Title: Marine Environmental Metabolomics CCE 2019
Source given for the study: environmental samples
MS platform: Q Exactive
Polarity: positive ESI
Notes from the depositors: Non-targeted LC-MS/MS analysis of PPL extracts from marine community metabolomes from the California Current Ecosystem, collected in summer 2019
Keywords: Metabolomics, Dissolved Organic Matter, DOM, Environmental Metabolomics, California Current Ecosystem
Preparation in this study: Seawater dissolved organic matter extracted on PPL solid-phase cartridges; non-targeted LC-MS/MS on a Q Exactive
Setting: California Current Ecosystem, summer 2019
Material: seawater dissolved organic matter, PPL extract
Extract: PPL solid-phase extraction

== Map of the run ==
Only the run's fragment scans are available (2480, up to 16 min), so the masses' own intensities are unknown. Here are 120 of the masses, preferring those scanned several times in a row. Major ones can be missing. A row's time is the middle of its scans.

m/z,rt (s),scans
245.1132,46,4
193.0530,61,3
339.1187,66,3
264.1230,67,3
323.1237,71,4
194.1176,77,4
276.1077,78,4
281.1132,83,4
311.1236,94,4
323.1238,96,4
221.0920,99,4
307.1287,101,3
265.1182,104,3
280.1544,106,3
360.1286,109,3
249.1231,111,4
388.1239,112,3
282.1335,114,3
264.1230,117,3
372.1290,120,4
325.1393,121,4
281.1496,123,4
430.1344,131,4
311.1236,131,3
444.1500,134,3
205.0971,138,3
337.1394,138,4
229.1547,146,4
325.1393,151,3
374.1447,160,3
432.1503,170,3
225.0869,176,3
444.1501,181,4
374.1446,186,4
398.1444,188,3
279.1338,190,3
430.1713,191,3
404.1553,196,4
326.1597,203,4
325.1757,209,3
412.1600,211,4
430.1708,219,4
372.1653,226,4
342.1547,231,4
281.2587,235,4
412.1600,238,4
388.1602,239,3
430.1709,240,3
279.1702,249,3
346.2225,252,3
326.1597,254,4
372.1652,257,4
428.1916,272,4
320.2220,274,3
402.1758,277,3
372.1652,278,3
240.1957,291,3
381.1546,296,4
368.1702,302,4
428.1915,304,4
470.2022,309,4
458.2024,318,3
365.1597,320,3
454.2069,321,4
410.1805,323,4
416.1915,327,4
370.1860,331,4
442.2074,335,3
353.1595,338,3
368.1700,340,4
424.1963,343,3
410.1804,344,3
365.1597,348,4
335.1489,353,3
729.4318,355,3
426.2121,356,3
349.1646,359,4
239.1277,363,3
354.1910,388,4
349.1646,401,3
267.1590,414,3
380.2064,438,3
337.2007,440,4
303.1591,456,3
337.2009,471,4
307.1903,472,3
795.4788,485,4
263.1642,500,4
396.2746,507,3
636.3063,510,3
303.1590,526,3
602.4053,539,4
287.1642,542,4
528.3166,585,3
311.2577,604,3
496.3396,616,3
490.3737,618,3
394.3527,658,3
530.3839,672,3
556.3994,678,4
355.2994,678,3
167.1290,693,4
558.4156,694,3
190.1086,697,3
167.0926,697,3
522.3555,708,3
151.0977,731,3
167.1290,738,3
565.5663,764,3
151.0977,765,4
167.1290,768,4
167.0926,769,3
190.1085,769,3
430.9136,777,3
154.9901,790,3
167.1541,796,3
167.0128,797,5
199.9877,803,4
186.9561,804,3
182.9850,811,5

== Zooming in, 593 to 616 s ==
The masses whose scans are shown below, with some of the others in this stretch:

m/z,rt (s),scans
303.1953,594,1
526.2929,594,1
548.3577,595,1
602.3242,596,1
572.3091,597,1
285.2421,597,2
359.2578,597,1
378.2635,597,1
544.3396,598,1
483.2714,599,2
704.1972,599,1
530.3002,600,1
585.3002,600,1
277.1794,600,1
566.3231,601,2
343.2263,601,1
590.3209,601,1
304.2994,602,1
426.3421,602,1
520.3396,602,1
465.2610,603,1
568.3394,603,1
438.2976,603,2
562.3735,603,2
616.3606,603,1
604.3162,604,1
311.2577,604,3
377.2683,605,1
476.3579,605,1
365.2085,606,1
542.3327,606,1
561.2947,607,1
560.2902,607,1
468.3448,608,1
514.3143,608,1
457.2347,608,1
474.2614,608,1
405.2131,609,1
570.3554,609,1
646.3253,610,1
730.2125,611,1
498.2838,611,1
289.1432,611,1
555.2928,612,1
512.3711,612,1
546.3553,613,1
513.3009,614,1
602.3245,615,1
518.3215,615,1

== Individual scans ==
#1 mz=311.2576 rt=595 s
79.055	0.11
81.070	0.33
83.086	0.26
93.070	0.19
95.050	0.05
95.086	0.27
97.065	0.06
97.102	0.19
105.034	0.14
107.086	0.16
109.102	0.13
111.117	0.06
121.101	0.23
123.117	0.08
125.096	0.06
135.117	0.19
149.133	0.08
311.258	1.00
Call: The ion is C19H35O3+. (p = 1.00). Likely class: Glycerolipids.
Peak formulas, by exact mass: 79.055 = C6H7+; 81.070 = C6H9+; 83.086 = C6H11+; 93.070 = C7H9+; 95.050 = C6H7O+; 95.086 = C7H11+; 97.065 = C6H9O+; 97.102 = C7H13+; 105.034 = C7H5O+; 107.086 = C8H11+; 109.102 = C8H13+; 111.117 = C8H15+; 123.117 = C9H15+; 125.096 = C8H13O+; 135.117 = C10H15+; 149.133 = C11H17+; 311.258 = C19H35O3+ precursor

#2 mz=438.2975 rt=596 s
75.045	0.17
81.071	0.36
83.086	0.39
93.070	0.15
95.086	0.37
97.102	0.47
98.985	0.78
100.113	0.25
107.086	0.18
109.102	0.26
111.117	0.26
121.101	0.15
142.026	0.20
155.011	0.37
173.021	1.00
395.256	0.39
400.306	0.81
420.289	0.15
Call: A weak lead: LPE O-16:1, C21H44NO6P, [M+H]+. (p = 0.58).
Peak formulas, by exact mass: 75.045 = C3H7O2+; 81.071 = C6H9+; 83.086 = C6H11+; 93.070 = C7H9+; 95.086 = C7H11+; 97.102 = C7H13+; 98.985 = H4O4P+; 100.113 = C6H14N+; 107.086 = C8H11+; 109.102 = C8H13+; 111.117 = C8H15+; 142.026 = C2H9NO4P+; 155.011 = C3H8O5P+; 173.021 = C3H10O6P+; 395.256 = C19H40O6P+; 420.289 = C21H43NO5P+

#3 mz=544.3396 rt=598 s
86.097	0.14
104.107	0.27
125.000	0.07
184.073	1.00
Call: Level 3: LPC 20:4 | C28H50NO7P | [M+H]+.
Peak formulas, by exact mass: 86.097 = C5H12N+; 104.107 = C5H14NO+; 125.000 = C2H6O4P+; 184.073 = C5H15NO4P+

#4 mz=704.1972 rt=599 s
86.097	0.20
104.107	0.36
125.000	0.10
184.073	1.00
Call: By mass alone: 104.107 C5H14NO+, 86.097 C5H12N+. No confident formula. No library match.

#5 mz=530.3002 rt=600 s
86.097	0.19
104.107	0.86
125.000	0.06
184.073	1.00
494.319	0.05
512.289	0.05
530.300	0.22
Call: By mass alone: 104.107 C5H14NO+, 86.097 C5H12N+. No confident formula. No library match.

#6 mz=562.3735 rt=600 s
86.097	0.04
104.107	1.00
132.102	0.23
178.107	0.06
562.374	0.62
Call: Tentatively LDGCC 22:6, CCC=CCC=CCC=CCC=CCC=CCC=CCCC(=O)OCC(O)COC(OCC[N+](C)(C)C)C(=O)[O-] or a related isomer (C32H51NO7, [M+H]+). (p = 0.66). Likely class: Glycerolipids.
Peak formulas, by exact mass: 86.097 = C5H12N+; 104.107 = C5H14NO+; 132.102 = C6H14NO2+; 178.107 = C7H16NO4+; 562.374 = C32H52NO7+ precursor

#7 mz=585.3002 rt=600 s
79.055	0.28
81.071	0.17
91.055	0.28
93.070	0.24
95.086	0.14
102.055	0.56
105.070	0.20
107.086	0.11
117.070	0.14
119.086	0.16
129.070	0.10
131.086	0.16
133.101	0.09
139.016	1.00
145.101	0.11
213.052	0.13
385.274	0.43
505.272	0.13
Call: By mass alone: 131.086 C10H11+, 129.070 C10H9+, 119.086 C9H11+, 117.070 C9H9+, 107.086 C8H11+, 105.070 C8H9+, 102.055 C4H8NO2+, 95.086 C7H11+, 93.070 C7H9+, 91.055 C7H7+, 81.071 C6H9+, 79.055 C6H7+. No confident formula. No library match.

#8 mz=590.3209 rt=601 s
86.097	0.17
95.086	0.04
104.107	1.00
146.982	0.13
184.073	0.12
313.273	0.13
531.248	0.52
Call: A weak lead: LPC 22:6, C30H50NO7P, [M+Na]+. (p = 0.68).
Peak formulas, by exact mass: 86.097 = C5H12N+; 95.086 = C7H11+; 104.107 = C5H14NO+; 146.982 = C2H5NaO4P+; 531.248 = C27H41NaO7P+

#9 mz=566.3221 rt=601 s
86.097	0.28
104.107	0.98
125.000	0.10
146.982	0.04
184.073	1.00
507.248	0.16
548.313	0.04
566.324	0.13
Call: Elutes with scan 3, and the two masses fit one molecule, C28H50NO7P, as [M+H]+ there and [M+Na]+ here. That would make the ion C28H50NNaO7P+.
Peak formulas, by exact mass: 86.097 = C5H12N+; 104.107 = C5H14NO+; 146.982 = C2H5NaO4P+; 507.248 = C25H41NaO7P+; 548.313 = C28H48NNaO6P+; 566.324 = C28H50NNaO7P+ precursor

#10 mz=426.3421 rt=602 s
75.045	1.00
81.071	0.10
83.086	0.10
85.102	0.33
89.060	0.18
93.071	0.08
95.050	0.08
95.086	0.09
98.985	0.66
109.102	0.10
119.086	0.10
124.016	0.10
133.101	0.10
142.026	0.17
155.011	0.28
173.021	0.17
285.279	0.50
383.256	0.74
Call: C21H48NO7+; most likely C21H44O7 as [M+NH4]+. No structure assigned. (p = 0.88). Likely class: Organooxygen compounds. This scan alone may not settle the call.
Peak formulas, by exact mass: 75.045 = C3H7O2+; 81.071 = C6H9+; 83.086 = C6H11+; 85.102 = C6H13+; 89.060 = C4H9O2+; 93.071 = C7H9+; 95.050 = C6H7O+; 95.086 = C7H11+; 109.102 = C8H13+; 119.086 = C9H11+; 285.279 = C18H37O2+
Candidates for C21H44O7 [M+NH4]+, with the chance of each: CCCCCCCCCOCCOCCOCCOCCOCCOCCO 18%; something else 82%

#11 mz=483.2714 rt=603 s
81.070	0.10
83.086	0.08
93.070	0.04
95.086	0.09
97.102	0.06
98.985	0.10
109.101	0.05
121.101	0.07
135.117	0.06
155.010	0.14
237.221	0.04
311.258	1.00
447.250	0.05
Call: The ion is C22H44O9P+.

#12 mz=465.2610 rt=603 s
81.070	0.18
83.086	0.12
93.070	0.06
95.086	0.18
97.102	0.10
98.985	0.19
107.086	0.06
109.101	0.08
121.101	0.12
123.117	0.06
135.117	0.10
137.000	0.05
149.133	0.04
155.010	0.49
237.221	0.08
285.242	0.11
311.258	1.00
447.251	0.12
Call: Ion formula probably C22H42O8P+. (p = 0.81).
Peak formulas, by exact mass: 81.070 = C6H9+; 83.086 = C6H11+; 93.070 = C7H9+; 95.086 = C7H11+; 97.102 = C7H13+; 98.985 = H4O4P+; 107.086 = C8H11+; 109.101 = C8H13+; 123.117 = C9H15+; 135.117 = C10H15+; 137.000 = C3H6O4P+; 149.133 = C11H17+; 155.010 = C3H8O5P+; 237.221 = C16H29O+; 285.242 = C17H33O3+; 447.251 = C22H40O7P+

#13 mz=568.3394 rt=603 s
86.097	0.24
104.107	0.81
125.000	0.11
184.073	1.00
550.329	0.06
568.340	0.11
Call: Appears at about the same time as scan 8, and together they fit one molecule, C30H50NO7P, as [M+Na]+ there and [M+H]+ here. Fragments are those of a lysophosphatidylcholine. Mass fits LPC 22:6, C30H50NO7P, as [M+H]+.
Peak formulas, by exact mass: 86.097 = C5H12N+; 104.107 = C5H14NO+; 125.000 = C2H6O4P+; 184.073 = C5H15NO4P+; 568.340 = C30H51NO7P+ precursor

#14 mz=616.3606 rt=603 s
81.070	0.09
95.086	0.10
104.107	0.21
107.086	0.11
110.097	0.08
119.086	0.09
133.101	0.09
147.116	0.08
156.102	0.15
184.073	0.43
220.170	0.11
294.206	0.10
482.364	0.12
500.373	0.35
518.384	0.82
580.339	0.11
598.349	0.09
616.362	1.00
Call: Losses from the precursor: H3PO4 to 518.384. By mass alone: 119.086 C9H11+, 110.097 C7H12N+, 107.086 C8H11+, 104.107 C5H14NO+, 95.086 C7H11+, 81.070 C6H9+. No confident formula. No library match.

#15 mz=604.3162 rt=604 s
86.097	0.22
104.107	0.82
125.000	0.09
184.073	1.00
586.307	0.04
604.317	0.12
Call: By mass alone: 104.107 C5H14NO+, 86.097 C5H12N+. No confident formula. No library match.

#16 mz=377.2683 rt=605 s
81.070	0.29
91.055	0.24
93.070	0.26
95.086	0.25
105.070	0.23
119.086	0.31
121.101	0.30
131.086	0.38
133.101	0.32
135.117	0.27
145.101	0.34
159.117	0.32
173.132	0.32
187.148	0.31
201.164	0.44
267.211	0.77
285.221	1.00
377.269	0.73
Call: Probably MG 20:5, C23H36O4, as [M+H]+. (p = 0.81).
Peak formulas, by exact mass: 81.070 = C6H9+; 91.055 = C7H7+; 93.070 = C7H9+; 95.086 = C7H11+; 105.070 = C8H9+; 119.086 = C9H11+; 131.086 = C10H11+; 135.117 = C10H15+; 159.117 = C12H15+; 173.132 = C13H17+; 187.148 = C14H19+; 201.164 = C15H21+; 267.211 = C20H27+; 285.221 = C20H29O+; 377.269 = C23H37O4+ precursor

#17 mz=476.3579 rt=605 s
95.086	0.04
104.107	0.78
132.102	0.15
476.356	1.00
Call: By mass alone: 132.102 C6H14NO2+, 104.107 C5H14NO+, 95.086 C7H11+. Ranked ion formulas (unconfirmed): C25H50NO7+, score 0.83. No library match.

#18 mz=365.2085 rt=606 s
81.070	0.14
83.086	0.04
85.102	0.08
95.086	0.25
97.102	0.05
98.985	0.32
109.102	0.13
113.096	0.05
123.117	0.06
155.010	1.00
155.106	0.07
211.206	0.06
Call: By mass alone: 123.117 C9H15+, 113.096 C7H13O+, 109.102 C8H13+, 95.086 C7H11+, 85.102 C6H13+, 81.070 C6H9+. Ranked ion formulas (unconfirmed): C17H34O6P+, score 0.46; C22H30NaO3+, score 0.16. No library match.

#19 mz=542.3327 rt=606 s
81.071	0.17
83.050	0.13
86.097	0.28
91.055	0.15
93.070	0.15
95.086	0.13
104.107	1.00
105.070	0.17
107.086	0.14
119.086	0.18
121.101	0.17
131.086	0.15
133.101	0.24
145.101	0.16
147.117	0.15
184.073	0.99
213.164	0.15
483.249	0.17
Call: By mass alone: 131.086 C10H11+, 119.086 C9H11+, 107.086 C8H11+, 105.070 C8H9+, 104.107 C5H14NO+, 95.086 C7H11+, 93.070 C7H9+, 91.055 C7H7+, 86.097 C5H12N+, 83.050 C5H7O+, 81.071 C6H9+. No confident formula. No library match.

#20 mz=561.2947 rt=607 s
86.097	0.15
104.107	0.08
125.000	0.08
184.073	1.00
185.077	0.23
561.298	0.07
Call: By mass alone: 104.107 C5H14NO+, 86.097 C5H12N+. No confident formula. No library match.

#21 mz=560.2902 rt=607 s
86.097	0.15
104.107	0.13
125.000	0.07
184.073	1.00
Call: By mass alone: 104.107 C5H14NO+, 86.097 C5H12N+. No confident formula. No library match.

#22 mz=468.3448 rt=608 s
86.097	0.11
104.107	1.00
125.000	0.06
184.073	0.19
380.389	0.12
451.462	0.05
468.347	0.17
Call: Probably LPC O-15:0, C23H50NO6P, as [M+H]+. (p = 0.73).
Peak formulas, by exact mass: 86.097 = C5H12N+; 104.107 = C5H14NO+; 125.000 = C2H6O4P+; 184.073 = C5H15NO4P+; 468.347 = C23H51NO6P+ precursor

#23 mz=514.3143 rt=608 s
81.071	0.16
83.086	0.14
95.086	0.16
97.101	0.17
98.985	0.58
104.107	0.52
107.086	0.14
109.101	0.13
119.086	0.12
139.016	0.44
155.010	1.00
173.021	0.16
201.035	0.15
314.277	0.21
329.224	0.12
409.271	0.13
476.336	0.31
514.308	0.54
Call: By mass alone: 119.086 C9H11+, 109.101 C8H13+, 107.086 C8H11+, 104.107 C5H14NO+, 97.101 C7H13+, 95.086 C7H11+, 83.086 C6H11+, 81.071 C6H9+. Ranked ion formulas (unconfirmed): C23H49NO9P+, score 0.15. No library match.

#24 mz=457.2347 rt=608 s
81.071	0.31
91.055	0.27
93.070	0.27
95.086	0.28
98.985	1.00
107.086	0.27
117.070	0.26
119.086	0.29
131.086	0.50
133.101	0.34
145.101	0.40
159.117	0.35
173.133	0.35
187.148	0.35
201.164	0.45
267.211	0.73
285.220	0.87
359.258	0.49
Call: A weak lead: LPA 20:5, C23H37O7P, [M+H]+. (p = 0.51).
Peak formulas, by exact mass: 81.071 = C6H9+; 91.055 = C7H7+; 93.070 = C7H9+; 95.086 = C7H11+; 98.985 = H4O4P+; 107.086 = C8H11+; 117.070 = C9H9+; 119.086 = C9H11+; 131.086 = C10H11+; 159.117 = C12H15+; 173.133 = C13H17+; 187.148 = C14H19+; 201.164 = C15H21+; 267.211 = C20H27+; 359.258 = C23H35O3+

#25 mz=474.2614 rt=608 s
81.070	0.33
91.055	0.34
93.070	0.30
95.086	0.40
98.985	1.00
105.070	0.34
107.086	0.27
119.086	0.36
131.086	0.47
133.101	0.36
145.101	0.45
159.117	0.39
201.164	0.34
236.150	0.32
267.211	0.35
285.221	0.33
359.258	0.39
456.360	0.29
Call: Comes out with scan 24, and the two masses fit one molecule, C23H37O7P, as [M+H]+ there and [M+NH4]+ here. That would make the ion C23H41NO7P+.
Peak formulas, by exact mass: 81.070 = C6H9+; 91.055 = C7H7+; 93.070 = C7H9+; 95.086 = C7H11+; 98.985 = H4O4P+; 105.070 = C8H9+; 107.086 = C8H11+; 119.086 = C9H11+; 131.086 = C10H11+; 159.117 = C12H15+; 201.164 = C15H21+; 267.211 = C20H27+

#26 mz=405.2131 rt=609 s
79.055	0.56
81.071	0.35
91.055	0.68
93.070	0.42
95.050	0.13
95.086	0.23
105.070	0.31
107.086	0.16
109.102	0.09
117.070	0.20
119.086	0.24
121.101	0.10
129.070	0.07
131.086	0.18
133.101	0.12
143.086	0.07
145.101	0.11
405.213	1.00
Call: By mass alone: 143.086 C11H11+, 131.086 C10H11+, 129.070 C10H9+, 119.086 C9H11+, 117.070 C9H9+, 109.102 C8H13+, 107.086 C8H11+, 105.070 C8H9+, 95.086 C7H11+, 95.050 C6H7O+, 93.070 C7H9+, 91.055 C7H7+, 81.071 C6H9+, 79.055 C6H7+. Ranked ion formulas (unconfirmed): C20H29N4O5+, score 0.46. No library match.

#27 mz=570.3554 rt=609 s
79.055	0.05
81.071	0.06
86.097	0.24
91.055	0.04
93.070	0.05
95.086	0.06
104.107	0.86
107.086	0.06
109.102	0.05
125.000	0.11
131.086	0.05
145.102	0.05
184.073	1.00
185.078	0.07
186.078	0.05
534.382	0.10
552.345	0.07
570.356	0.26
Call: lysophosphatidylcholine; LPC 22:5; C30H52NO7P; [M+H]+.
Peak formulas, by exact mass: 79.055 = C6H7+; 81.071 = C6H9+; 86.097 = C5H12N+; 91.055 = C7H7+; 93.070 = C7H9+; 95.086 = C7H11+; 104.107 = C5H14NO+; 107.086 = C8H11+; 109.102 = C8H13+; 125.000 = C2H6O4P+; 131.086 = C10H11+; 184.073 = C5H15NO4P+; 552.345 = C30H51NO6P+; 570.356 = C30H53NO7P+ precursor

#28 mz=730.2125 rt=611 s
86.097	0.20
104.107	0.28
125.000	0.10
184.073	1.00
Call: By mass alone: 104.107 C5H14NO+, 86.097 C5H12N+. No confident formula. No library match.

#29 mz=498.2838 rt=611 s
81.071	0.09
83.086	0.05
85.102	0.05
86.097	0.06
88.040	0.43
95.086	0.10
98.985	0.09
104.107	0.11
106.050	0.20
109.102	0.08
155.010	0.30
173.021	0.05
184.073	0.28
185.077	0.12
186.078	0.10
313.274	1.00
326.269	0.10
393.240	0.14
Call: A weak lead: LPS 16:0, C22H44NO9P, [M+H]+. (p = 0.53).
Peak formulas, by exact mass: 81.071 = C6H9+; 83.086 = C6H11+; 85.102 = C6H13+; 86.097 = C5H12N+; 88.040 = C3H6NO2+; 95.086 = C7H11+; 98.985 = H4O4P+; 104.107 = C5H14NO+; 106.050 = C3H8NO3+; 109.102 = C8H13+; 155.010 = C3H8O5P+; 173.021 = C3H10O6P+; 184.073 = C5H15NO4P+; 313.274 = C19H37O3+; 326.269 = C19H36NO3+

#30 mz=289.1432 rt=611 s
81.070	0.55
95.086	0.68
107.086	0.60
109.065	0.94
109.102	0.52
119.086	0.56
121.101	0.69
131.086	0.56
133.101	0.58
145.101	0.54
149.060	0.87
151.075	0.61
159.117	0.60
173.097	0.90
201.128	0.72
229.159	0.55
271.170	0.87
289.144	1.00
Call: The ion is C17H21O4+. (p = 0.99).
Peak formulas, by exact mass: 81.070 = C6H9+; 95.086 = C7H11+; 107.086 = C8H11+; 109.065 = C7H9O+; 109.102 = C8H13+; 119.086 = C9H11+; 131.086 = C10H11+; 149.060 = C9H9O2+; 151.075 = C9H11O2+; 159.117 = C12H15+; 173.097 = C12H13O+; 201.128 = C14H17O+; 289.144 = C17H21O4+ precursor

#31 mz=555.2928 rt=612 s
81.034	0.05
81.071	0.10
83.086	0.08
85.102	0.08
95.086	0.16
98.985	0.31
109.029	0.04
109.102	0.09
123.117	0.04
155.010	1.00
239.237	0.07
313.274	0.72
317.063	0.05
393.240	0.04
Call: Probably LPI 16:0, C25H49O12P, as [M+H-H2O]+. (p = 0.83).
Peak formulas, by exact mass: 81.034 = C5H5O+; 81.071 = C6H9+; 83.086 = C6H11+; 85.102 = C6H13+; 95.086 = C7H11+; 98.985 = H4O4P+; 109.029 = C6H5O2+; 109.102 = C8H13+; 123.117 = C9H15+; 155.010 = C3H8O5P+; 239.237 = C16H31O+; 313.274 = C19H37O3+; 317.063 = C9H18O10P+; 393.240 = C19H38O6P+

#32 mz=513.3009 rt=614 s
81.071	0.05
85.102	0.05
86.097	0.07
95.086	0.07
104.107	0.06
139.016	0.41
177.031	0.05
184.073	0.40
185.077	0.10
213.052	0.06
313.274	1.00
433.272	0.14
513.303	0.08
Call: By mass alone: 104.107 C5H14NO+, 95.086 C7H11+, 86.097 C5H12N+, 85.102 C6H13+. No confident formula. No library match.

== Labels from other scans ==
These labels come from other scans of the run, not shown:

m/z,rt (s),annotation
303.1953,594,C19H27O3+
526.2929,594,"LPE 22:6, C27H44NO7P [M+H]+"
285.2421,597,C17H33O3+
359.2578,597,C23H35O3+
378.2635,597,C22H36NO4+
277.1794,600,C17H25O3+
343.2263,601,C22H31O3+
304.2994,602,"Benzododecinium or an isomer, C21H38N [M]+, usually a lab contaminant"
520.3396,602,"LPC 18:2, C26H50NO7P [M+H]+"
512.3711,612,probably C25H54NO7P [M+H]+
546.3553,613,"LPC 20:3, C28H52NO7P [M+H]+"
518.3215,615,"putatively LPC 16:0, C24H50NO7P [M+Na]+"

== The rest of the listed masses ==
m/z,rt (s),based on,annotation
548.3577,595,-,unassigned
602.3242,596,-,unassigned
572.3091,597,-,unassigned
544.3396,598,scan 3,"LPC 20:4, C28H50NO7P [M+H]+"
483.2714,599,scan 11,probably C22H44O9P+
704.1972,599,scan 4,unassigned
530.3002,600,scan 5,unassigned
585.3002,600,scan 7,unassigned
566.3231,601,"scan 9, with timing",probably [M+Na]+ of the molecule that gives 544.3396 (LPC 20:4)
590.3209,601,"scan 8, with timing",probably [M+Na]+ of the molecule that gives 568.3394 (LPC 22:6)
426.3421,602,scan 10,probably C21H44O7 [M+NH4]+
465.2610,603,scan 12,tentatively C22H42O8P+
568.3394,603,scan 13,"LPC 22:6, C30H50NO7P [M+H]+"
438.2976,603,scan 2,"tentatively LPE O-16:1, C21H44NO6P [M+H]+"
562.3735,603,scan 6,"tentatively LDGCC 22:6 or an isomer, C32H51NO7 [M+H]+"
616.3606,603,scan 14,unassigned
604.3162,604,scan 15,unassigned
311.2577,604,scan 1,C19H35O3+
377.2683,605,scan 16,"likely MG 20:5, C23H36O4 [M+H]+"
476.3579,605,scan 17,unassigned
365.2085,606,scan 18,unassigned
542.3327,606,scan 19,unassigned
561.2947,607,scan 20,unassigned
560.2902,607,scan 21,unassigned
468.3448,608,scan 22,"likely LPC O-15:0, C23H50NO6P [M+H]+"
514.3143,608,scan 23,unassigned
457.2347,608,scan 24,"tentatively LPA 20:5, C23H37O7P [M+H]+"
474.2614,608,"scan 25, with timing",probably [M+NH4]+ of the molecule that gives 457.2347 (tentatively LPA 20:5)
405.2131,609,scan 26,unassigned
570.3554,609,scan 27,"LPC 22:5, C30H52NO7P [M+H]+"
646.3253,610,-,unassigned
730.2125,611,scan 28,unassigned
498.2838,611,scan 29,"tentatively LPS 16:0, C22H44NO9P [M+H]+"
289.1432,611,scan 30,C17H21O4+
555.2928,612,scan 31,"likely LPI 16:0, C25H49O12P [M+H-H2O]+"
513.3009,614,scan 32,unassigned
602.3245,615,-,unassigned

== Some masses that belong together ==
- At 598 s, 2 masses probably come from one molecule, LPC 20:4 (C28H50NO7P): 544.3396 [M+H]+ and 566.3231 [M+Na]+.
- At 603 s, 2 masses probably come from one molecule, LPC 22:6 (C30H50NO7P): 568.3394 [M+H]+ and 590.3209 [M+Na]+.
- At 608 s, 2 masses probably come from one molecule, tentatively LPA 20:5 (C23H37O7P): 457.2347 [M+H]+ and 474.2614 [M+NH4]+.